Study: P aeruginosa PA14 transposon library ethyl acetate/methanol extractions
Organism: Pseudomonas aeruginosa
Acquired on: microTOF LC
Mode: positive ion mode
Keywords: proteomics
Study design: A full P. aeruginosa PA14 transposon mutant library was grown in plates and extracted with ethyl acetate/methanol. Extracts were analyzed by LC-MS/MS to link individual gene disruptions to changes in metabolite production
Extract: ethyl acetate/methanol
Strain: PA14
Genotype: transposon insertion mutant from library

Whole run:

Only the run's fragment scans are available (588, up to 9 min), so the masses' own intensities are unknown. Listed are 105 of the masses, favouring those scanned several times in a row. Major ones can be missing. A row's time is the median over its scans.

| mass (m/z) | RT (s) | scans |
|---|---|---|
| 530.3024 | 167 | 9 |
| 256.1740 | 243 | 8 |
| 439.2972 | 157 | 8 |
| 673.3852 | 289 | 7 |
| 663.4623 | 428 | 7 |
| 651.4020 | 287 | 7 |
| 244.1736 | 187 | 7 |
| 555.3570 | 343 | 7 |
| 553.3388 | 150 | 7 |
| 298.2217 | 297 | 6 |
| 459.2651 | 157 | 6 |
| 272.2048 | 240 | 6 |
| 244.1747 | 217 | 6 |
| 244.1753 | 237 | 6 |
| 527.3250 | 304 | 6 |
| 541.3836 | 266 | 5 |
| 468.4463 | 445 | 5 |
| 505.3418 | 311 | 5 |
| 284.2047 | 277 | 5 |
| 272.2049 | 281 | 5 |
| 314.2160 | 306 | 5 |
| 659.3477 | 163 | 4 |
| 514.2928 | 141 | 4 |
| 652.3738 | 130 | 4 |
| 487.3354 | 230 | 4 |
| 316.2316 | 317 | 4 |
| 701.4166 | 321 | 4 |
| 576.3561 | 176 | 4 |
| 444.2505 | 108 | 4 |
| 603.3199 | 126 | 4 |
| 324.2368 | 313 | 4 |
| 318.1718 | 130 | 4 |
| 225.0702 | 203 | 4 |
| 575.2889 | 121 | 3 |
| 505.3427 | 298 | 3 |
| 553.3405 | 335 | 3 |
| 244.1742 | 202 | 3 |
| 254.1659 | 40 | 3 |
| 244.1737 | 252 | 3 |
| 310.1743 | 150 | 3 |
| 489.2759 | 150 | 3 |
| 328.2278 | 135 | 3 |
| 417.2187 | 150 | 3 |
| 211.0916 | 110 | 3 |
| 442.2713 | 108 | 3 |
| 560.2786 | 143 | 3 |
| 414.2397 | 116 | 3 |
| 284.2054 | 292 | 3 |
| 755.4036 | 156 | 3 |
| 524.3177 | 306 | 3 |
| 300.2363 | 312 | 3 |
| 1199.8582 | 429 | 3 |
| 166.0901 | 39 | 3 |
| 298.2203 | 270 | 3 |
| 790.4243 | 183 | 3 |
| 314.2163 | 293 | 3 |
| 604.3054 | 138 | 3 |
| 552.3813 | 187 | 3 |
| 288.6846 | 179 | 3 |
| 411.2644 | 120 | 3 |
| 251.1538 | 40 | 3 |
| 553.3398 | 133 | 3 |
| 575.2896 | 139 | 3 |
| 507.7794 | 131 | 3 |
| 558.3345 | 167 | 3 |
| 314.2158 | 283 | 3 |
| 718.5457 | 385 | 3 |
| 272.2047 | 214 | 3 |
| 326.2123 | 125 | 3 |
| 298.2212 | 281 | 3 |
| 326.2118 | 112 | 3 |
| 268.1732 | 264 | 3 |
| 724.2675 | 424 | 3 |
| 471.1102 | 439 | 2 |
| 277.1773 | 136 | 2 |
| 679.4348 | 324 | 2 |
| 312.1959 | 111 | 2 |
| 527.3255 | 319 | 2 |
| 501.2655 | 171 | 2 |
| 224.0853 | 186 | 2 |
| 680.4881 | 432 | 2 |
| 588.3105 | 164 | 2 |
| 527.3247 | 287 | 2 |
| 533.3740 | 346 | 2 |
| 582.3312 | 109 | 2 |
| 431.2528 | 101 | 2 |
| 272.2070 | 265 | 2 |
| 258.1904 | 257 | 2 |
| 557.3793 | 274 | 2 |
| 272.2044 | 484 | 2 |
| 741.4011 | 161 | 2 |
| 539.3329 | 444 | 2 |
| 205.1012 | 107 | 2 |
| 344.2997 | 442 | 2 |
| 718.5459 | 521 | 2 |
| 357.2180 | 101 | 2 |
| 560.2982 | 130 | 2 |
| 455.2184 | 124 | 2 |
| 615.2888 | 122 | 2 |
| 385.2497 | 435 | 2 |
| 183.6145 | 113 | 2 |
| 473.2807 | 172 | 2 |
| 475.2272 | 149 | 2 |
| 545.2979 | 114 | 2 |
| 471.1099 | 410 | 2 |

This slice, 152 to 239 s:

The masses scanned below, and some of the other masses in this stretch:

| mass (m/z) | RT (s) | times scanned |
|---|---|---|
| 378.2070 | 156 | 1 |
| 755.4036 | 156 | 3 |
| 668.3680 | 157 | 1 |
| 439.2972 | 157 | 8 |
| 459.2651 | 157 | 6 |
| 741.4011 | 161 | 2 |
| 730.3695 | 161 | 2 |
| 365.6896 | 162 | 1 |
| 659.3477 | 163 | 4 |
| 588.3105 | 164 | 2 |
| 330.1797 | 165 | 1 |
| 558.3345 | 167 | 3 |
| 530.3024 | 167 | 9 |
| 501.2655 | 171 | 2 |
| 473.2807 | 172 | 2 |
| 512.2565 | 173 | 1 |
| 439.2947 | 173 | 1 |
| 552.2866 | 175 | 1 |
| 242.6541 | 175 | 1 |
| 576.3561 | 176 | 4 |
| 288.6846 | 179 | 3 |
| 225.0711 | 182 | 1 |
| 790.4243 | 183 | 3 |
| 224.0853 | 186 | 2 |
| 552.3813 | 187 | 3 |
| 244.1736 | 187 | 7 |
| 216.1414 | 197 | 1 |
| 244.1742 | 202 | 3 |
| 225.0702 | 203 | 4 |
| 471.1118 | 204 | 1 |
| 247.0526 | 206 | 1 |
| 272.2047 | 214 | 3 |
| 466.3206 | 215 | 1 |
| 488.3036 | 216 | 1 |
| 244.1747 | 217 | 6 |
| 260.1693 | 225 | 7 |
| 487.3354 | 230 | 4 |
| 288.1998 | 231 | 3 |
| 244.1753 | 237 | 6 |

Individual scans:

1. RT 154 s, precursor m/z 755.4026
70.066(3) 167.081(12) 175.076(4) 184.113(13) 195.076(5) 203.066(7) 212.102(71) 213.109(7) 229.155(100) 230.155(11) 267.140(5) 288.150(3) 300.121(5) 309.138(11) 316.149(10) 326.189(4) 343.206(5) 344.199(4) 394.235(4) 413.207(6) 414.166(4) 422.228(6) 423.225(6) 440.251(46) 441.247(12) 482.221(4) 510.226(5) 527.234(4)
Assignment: Likely formula C33H54N8O12 ([M+H]+, ion C33H55N8O12+).

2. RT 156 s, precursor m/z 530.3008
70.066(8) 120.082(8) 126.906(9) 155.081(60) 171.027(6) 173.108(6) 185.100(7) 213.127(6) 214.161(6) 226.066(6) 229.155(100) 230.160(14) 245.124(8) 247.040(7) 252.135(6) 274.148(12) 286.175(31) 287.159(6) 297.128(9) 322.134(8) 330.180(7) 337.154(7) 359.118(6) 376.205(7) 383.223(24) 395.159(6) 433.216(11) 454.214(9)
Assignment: Tentatively CCC(C)C(NC(=O)C1CCCN1C(=O)CNC(=O)C1CCCN1C(=O)C(N)Cc1ccccc1)C(=O)O or a related isomer (C27H39N5O6, [M+H]+). This scan alone may not settle the call.
Structure candidates for C27H39N5O6 [M+H]+, most likely first: CCC(C)C(NC(=O)C1CCCN1C(=O)CNC(=O)C1CCCN1C(=O)C(N)Cc1ccccc1)C(=O)O: 0.33; CC(C)CC(NC(=O)C1CCCN1C(=O)CNC(=O)C1CCCN1C(=O)C(N)Cc1ccccc1)C(=O)O (in silico): 0.07; CCC(C)C(NC(=O)C1CCCN1C(=O)C(Cc1ccccc1)NC(=O)C1CCCN1C(=O)CN)C(=O)O: 0.03; not listed: 0.57

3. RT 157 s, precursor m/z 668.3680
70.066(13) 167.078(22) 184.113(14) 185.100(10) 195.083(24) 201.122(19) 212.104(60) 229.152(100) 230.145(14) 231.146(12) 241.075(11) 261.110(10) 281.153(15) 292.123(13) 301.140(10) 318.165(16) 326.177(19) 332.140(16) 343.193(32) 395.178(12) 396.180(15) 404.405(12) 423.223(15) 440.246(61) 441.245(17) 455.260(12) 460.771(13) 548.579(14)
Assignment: Tentative composition C29H50N9O9+. This scan alone may not settle the call.

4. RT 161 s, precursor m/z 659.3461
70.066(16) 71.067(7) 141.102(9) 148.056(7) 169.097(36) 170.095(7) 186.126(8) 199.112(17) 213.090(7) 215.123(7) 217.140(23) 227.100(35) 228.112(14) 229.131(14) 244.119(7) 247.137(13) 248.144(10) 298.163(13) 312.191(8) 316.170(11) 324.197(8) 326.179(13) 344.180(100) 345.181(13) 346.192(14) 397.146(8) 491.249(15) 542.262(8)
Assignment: Likely formula C32H46N6O9 ([M+H]+, ion C32H47N6O9+). This scan alone may not settle the call.
Structure candidates for C32H46N6O9 [M+H]+, most likely first: CC(N)C(=O)N1CCCC1C(=O)NC(Cc1ccccc1)C(=O)N1CCCC1C(=O)NC(CCC(=O)O)C(=O)NC(C(=O)O)C(C)C (in silico): 0.20; not listed: 0.80

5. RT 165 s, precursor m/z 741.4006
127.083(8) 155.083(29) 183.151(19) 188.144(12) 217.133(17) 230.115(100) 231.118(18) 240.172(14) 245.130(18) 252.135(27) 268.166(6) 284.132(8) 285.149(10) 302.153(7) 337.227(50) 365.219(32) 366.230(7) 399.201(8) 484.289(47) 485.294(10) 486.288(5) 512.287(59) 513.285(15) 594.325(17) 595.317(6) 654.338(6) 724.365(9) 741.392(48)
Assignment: Tentatively CCC(C)C(NC(=O)C1CCCN1C(=O)CNC(=O)C1CCCN1C(=O)C(N)Cc1ccccc1)C(=O)N1CCCC1C(=O)NC(CC(N)=O)C(=O)O or a related isomer (C36H52N8O9, [M+H]+).

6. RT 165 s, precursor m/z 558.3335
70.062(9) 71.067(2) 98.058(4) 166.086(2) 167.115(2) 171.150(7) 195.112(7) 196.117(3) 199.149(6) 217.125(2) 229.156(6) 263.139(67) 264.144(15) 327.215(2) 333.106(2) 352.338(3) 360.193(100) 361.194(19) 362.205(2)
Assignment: [M+H]+ of C29H43N5O6; probably CC(C)C(N)C(=O)NC(C(=O)N1CCCC1C(=O)N1CCCC1C(=O)NC(Cc1ccccc1)C(=O)O)C(C)C or a near isomer.

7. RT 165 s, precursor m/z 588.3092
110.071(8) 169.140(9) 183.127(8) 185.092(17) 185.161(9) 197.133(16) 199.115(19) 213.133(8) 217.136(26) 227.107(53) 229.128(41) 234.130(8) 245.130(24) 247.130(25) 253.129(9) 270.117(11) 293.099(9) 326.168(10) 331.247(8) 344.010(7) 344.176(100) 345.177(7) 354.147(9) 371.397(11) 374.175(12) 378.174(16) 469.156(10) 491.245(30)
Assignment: Likely formula C29H41N5O8 ([M+H]+, ion C29H42N5O8+). This scan alone may not settle the call.

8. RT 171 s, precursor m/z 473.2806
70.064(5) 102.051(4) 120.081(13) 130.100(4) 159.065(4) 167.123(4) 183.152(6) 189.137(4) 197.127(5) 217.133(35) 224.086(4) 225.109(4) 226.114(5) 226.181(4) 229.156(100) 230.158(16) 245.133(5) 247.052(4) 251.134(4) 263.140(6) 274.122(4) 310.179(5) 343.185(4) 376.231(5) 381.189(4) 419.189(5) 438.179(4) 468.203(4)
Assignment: Likely formula C25H36N4O5 ([M+H]+, ion C25H37N4O5+). This scan alone may not settle the call.
Structure candidates for C25H36N4O5 [M+H]+, most likely first: CCC(C)C(NC(=O)C1CCCN1C(=O)C(Cc1ccccc1)NC(=O)C1CCCN1)C(=O)O (in silico): 0.14; not listed: 0.86

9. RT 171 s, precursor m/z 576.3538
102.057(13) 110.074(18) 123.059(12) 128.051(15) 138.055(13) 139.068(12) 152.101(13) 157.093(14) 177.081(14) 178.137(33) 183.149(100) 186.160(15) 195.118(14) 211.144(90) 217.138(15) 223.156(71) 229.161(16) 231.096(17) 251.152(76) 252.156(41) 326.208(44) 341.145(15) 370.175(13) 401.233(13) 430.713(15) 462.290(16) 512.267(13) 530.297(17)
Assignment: Tentative composition C28H46N7O6+.
Structure candidates for C28H45N7O6 [M+H]+, most likely first: CC(C)CC(NC(=O)C1CCCN1C(=O)C(CC(C)C)NC(=O)C(N)Cc1cnc[nH]1)C(=O)N1CCCC1C(=O)O: 0.11; CC(C)CC(N)C(=O)NC(Cc1cnc[nH]1)C(=O)N1CCCC1C(=O)NC(CC(C)C)C(=O)N1CCCC1C(=O)O (in silico): 0.08; not listed: 0.81

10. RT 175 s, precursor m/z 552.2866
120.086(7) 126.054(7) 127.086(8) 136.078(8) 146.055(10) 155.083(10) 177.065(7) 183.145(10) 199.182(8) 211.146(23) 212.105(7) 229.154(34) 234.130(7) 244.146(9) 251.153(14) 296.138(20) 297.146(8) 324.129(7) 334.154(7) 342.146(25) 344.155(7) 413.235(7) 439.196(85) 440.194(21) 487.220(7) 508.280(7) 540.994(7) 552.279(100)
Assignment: Tentative composition C27H39N5NaO6+. This ion alone may not settle the call.

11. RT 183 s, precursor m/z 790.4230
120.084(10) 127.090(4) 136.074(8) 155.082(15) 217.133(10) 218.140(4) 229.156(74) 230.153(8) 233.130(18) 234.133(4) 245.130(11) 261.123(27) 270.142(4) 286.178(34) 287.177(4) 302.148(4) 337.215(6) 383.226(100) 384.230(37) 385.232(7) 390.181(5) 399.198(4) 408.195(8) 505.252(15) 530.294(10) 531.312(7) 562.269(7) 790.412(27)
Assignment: [M+H]+ of C41H55N7O9; probably CCC(C)C(NC(=O)C1CCCN1C(=O)CNC(=O)C1CCCN1C(=O)C(Cc1ccccc1)NC(=O)C1CCCN1C(=O)C(N)Cc1ccc(O)cc1)C(=O)O or a near isomer.

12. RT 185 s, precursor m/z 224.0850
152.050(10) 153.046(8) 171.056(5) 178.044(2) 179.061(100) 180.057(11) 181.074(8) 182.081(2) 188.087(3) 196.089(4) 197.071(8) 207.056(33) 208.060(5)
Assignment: Precursor loses NH3 to 207.056. Likely formula C13H9N3O ([M+H]+, ion C13H10N3O+).
Structure candidates for C13H9N3O [M+H]+, most likely first: phenazine-1-carboxamide, NC(=O)c1cccc2nc3ccccc3nc12: 0.44; not listed: 0.56

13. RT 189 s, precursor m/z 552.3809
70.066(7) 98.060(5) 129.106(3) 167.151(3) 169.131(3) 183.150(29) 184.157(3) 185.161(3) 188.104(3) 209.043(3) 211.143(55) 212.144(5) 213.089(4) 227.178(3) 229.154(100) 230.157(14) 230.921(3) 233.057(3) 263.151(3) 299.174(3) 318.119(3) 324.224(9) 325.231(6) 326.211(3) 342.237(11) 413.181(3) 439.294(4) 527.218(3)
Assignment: Likely formula C28H49N5O6 ([M+H]+, ion C28H50N5O6+).
Structure candidates for C28H49N5O6 [M+H]+, most likely first: CC(C)CC(N)C(=O)N1CCCC1C(=O)NC(CC(C)C)C(=O)N1CCCC1C(=O)NC(CC(C)C)C(=O)O: 0.15; CCC(C)C(N)C(=O)N1CCCC1C(=O)NC(C(=O)N1CCCC1C(=O)NC(C(=O)O)C(C)CC)C(C)CC (in silico): 0.03; not listed: 0.82

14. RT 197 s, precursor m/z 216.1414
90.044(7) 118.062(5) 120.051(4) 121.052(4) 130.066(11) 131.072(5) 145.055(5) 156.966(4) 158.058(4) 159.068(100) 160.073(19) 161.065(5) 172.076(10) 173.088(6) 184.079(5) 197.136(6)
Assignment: Tentatively Pseudane V, CCCCCc1cc(=O)c2ccccc2[nH]1 (C14H17NO, [M+H]+).
Structure candidates for C14H17NO [M+H]+, most likely first: Pseudane V, CCCCCc1cc(=O)c2ccccc2[nH]1: 0.53; 2-isopentylquinoline-4-one, CC(C)CCc1cc(=O)c2ccccc2[nH]1: 0.10; not listed: 0.37

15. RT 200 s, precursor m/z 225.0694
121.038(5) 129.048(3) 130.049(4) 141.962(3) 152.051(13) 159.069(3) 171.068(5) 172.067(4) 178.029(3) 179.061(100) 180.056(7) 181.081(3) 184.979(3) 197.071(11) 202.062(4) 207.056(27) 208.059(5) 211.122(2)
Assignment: C13H8N2O2, seen as [M+H]+; assigned to phenazine-1-carboxylic acid, O=C(O)c1cccc2nc3ccccc3nc12.
Structure candidates for C13H8N2O2 [M+H]+, most likely first: phenazine-1-carboxylic acid, O=C(O)c1cccc2nc3ccccc3nc12: 0.92; not listed: 0.08

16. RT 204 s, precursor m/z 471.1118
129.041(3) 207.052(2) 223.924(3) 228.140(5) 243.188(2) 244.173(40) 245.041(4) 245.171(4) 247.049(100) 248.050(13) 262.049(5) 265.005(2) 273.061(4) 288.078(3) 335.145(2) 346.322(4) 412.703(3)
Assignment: Appears at about the same time as scan 15, and the two masses fit one molecule, C13H8N2O2, as [M+H]+ there and [2M+Na]+ here. So this ion is probably C26H16N4NaO4+.

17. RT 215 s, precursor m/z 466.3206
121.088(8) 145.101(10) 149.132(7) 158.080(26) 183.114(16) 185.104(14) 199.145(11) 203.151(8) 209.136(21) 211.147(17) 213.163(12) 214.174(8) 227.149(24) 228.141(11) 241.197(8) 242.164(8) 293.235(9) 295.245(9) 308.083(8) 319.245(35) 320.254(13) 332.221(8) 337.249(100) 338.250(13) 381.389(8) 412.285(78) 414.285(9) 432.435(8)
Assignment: Precursor loses 3 H2O to 412.285. [M+H]+ of C26H43NO6, probably glycocholic acid, CC(CCC(=O)NCC(=O)O)C1CCC2C3C(O)CC4CC(O)CCC4(C)C3CC(O)C12C. Likely class: Steroids and steroid derivatives.
Structure candidates for C26H43NO6 [M+H]+, most likely first: glycocholic acid, CC(CCC(=O)NCC(=O)O)C1CCC2C3C(O)CC4CC(O)CCC4(C)C3CC(O)C12C: 0.80; CC(CCC(=O)NCC(=O)O)C1CCC2C3(O)CCC4CC(O)CCC4(C)C3CC(O)C12C: 0.06; not listed: 0.14

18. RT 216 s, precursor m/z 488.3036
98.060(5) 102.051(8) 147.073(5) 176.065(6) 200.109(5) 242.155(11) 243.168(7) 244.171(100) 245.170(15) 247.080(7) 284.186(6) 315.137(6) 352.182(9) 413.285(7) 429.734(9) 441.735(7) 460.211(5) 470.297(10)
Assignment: Appears at about the same time as scan 17, and the two masses fit one molecule, C26H43NO6, as [M+H]+ there and [M+Na]+ here. That would make the ion C26H43NNaO6+.

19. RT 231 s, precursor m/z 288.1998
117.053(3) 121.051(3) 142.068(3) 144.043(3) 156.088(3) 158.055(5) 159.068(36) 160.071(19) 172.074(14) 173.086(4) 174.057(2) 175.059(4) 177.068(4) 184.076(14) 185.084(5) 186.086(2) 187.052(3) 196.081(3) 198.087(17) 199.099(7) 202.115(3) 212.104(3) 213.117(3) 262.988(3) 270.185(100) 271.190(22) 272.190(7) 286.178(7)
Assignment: Tentative composition C18H26NO2+. This scan alone may not settle the call.

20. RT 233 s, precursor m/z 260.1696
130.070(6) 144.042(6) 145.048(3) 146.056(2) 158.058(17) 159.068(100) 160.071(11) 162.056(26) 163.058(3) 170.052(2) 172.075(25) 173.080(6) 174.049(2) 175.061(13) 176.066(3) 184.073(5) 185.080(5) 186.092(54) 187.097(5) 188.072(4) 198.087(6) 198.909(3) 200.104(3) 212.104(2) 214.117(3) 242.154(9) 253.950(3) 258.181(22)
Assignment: Reads as calcium adduct ion (CaC15H26N+).

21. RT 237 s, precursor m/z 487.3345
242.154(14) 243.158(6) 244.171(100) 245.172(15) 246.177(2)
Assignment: Likely formula C16H21NO ([2M+H]+, ion C32H43N2O2+). This ion alone may not settle the call.

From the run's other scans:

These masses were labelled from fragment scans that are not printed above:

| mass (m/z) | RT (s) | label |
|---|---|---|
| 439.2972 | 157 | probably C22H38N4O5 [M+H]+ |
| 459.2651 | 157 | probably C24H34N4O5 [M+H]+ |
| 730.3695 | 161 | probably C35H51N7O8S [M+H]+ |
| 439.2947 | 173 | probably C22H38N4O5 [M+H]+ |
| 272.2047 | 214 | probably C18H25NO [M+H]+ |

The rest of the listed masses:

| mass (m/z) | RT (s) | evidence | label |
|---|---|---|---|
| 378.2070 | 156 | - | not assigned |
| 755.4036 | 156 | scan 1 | probably C33H54N8O12 [M+H]+ |
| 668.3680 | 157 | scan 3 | tentatively C29H50N9O9+ |
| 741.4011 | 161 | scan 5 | tentatively CCC(C)C(NC(=O)C1CCCN1C(=O)CNC(=O)C1CCCN1C(=O)C(N)Cc1ccccc1)C(=O)N1CCCC1C(=O)NC(CC(N)=O)C(=O)O or an isomer, C36H52N8O9 [M+H]+ |
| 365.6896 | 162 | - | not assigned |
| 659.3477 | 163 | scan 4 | probably C32H46N6O9 [M+H]+ |
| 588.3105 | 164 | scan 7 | probably C29H41N5O8 [M+H]+ |
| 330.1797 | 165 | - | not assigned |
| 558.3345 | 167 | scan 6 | likely CC(C)C(N)C(=O)NC(C(=O)N1CCCC1C(=O)N1CCCC1C(=O)NC(Cc1ccccc1)C(=O)O)C(C)C or an isomer, C29H43N5O6 [M+H]+ |
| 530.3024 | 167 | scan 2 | tentatively CCC(C)C(NC(=O)C1CCCN1C(=O)CNC(=O)C1CCCN1C(=O)C(N)Cc1ccccc1)C(=O)O or an isomer, C27H39N5O6 [M+H]+ |
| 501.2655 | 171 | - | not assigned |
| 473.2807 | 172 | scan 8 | probably C25H36N4O5 [M+H]+ |
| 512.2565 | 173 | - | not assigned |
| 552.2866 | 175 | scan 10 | tentatively C27H39N5NaO6+ |
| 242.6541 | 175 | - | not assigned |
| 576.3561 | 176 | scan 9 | tentatively C28H46N7O6+ |
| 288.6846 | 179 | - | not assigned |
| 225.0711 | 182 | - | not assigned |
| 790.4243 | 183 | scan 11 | likely CCC(C)C(NC(=O)C1CCCN1C(=O)CNC(=O)C1CCCN1C(=O)C(Cc1ccccc1)NC(=O)C1CCCN1C(=O)C(N)Cc1ccc(O)cc1)C(=O)O or an isomer, C41H55N7O9 [M+H]+ |
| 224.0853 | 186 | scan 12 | probably C13H9N3O [M+H]+ |
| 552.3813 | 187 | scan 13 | probably C28H49N5O6 [M+H]+ |
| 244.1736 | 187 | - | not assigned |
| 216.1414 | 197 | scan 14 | tentatively Pseudane V, C14H17NO [M+H]+ |
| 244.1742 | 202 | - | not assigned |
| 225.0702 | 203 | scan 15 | phenazine-1-carboxylic acid, C13H8N2O2 [M+H]+ |
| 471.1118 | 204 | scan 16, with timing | probably [2M+Na]+ of the molecule that gives 225.0702 (phenazine-1-carboxylic acid) |
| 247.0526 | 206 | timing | probably [M+Na]+ of the molecule that gives 225.0702 (phenazine-1-carboxylic acid) |
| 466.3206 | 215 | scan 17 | likely glycocholic acid, C26H43NO6 [M+H]+ |
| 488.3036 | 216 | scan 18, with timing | probably [M+Na]+ of the molecule that gives 466.3206 (likely glycocholic acid) |
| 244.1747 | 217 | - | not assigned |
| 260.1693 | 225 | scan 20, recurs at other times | probably a calcium adduct ion (perhaps background, or a peak's tail) |
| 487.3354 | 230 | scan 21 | probably C16H21NO [2M+H]+ |
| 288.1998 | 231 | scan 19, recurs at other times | tentatively C18H26NO2+ (perhaps background, or a peak's tail) |
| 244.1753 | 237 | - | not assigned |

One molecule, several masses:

- At 203 s, 3 masses probably come from one molecule, phenazine-1-carboxylic acid (C13H8N2O2): 225.0702 [M+H]+, 247.0526 [M+Na]+ and 471.1118 [2M+Na]+.
- At 215 s, 2 masses probably come from one molecule, likely glycocholic acid (C26H43NO6): 466.3206 [M+H]+ and 488.3036 [M+Na]+.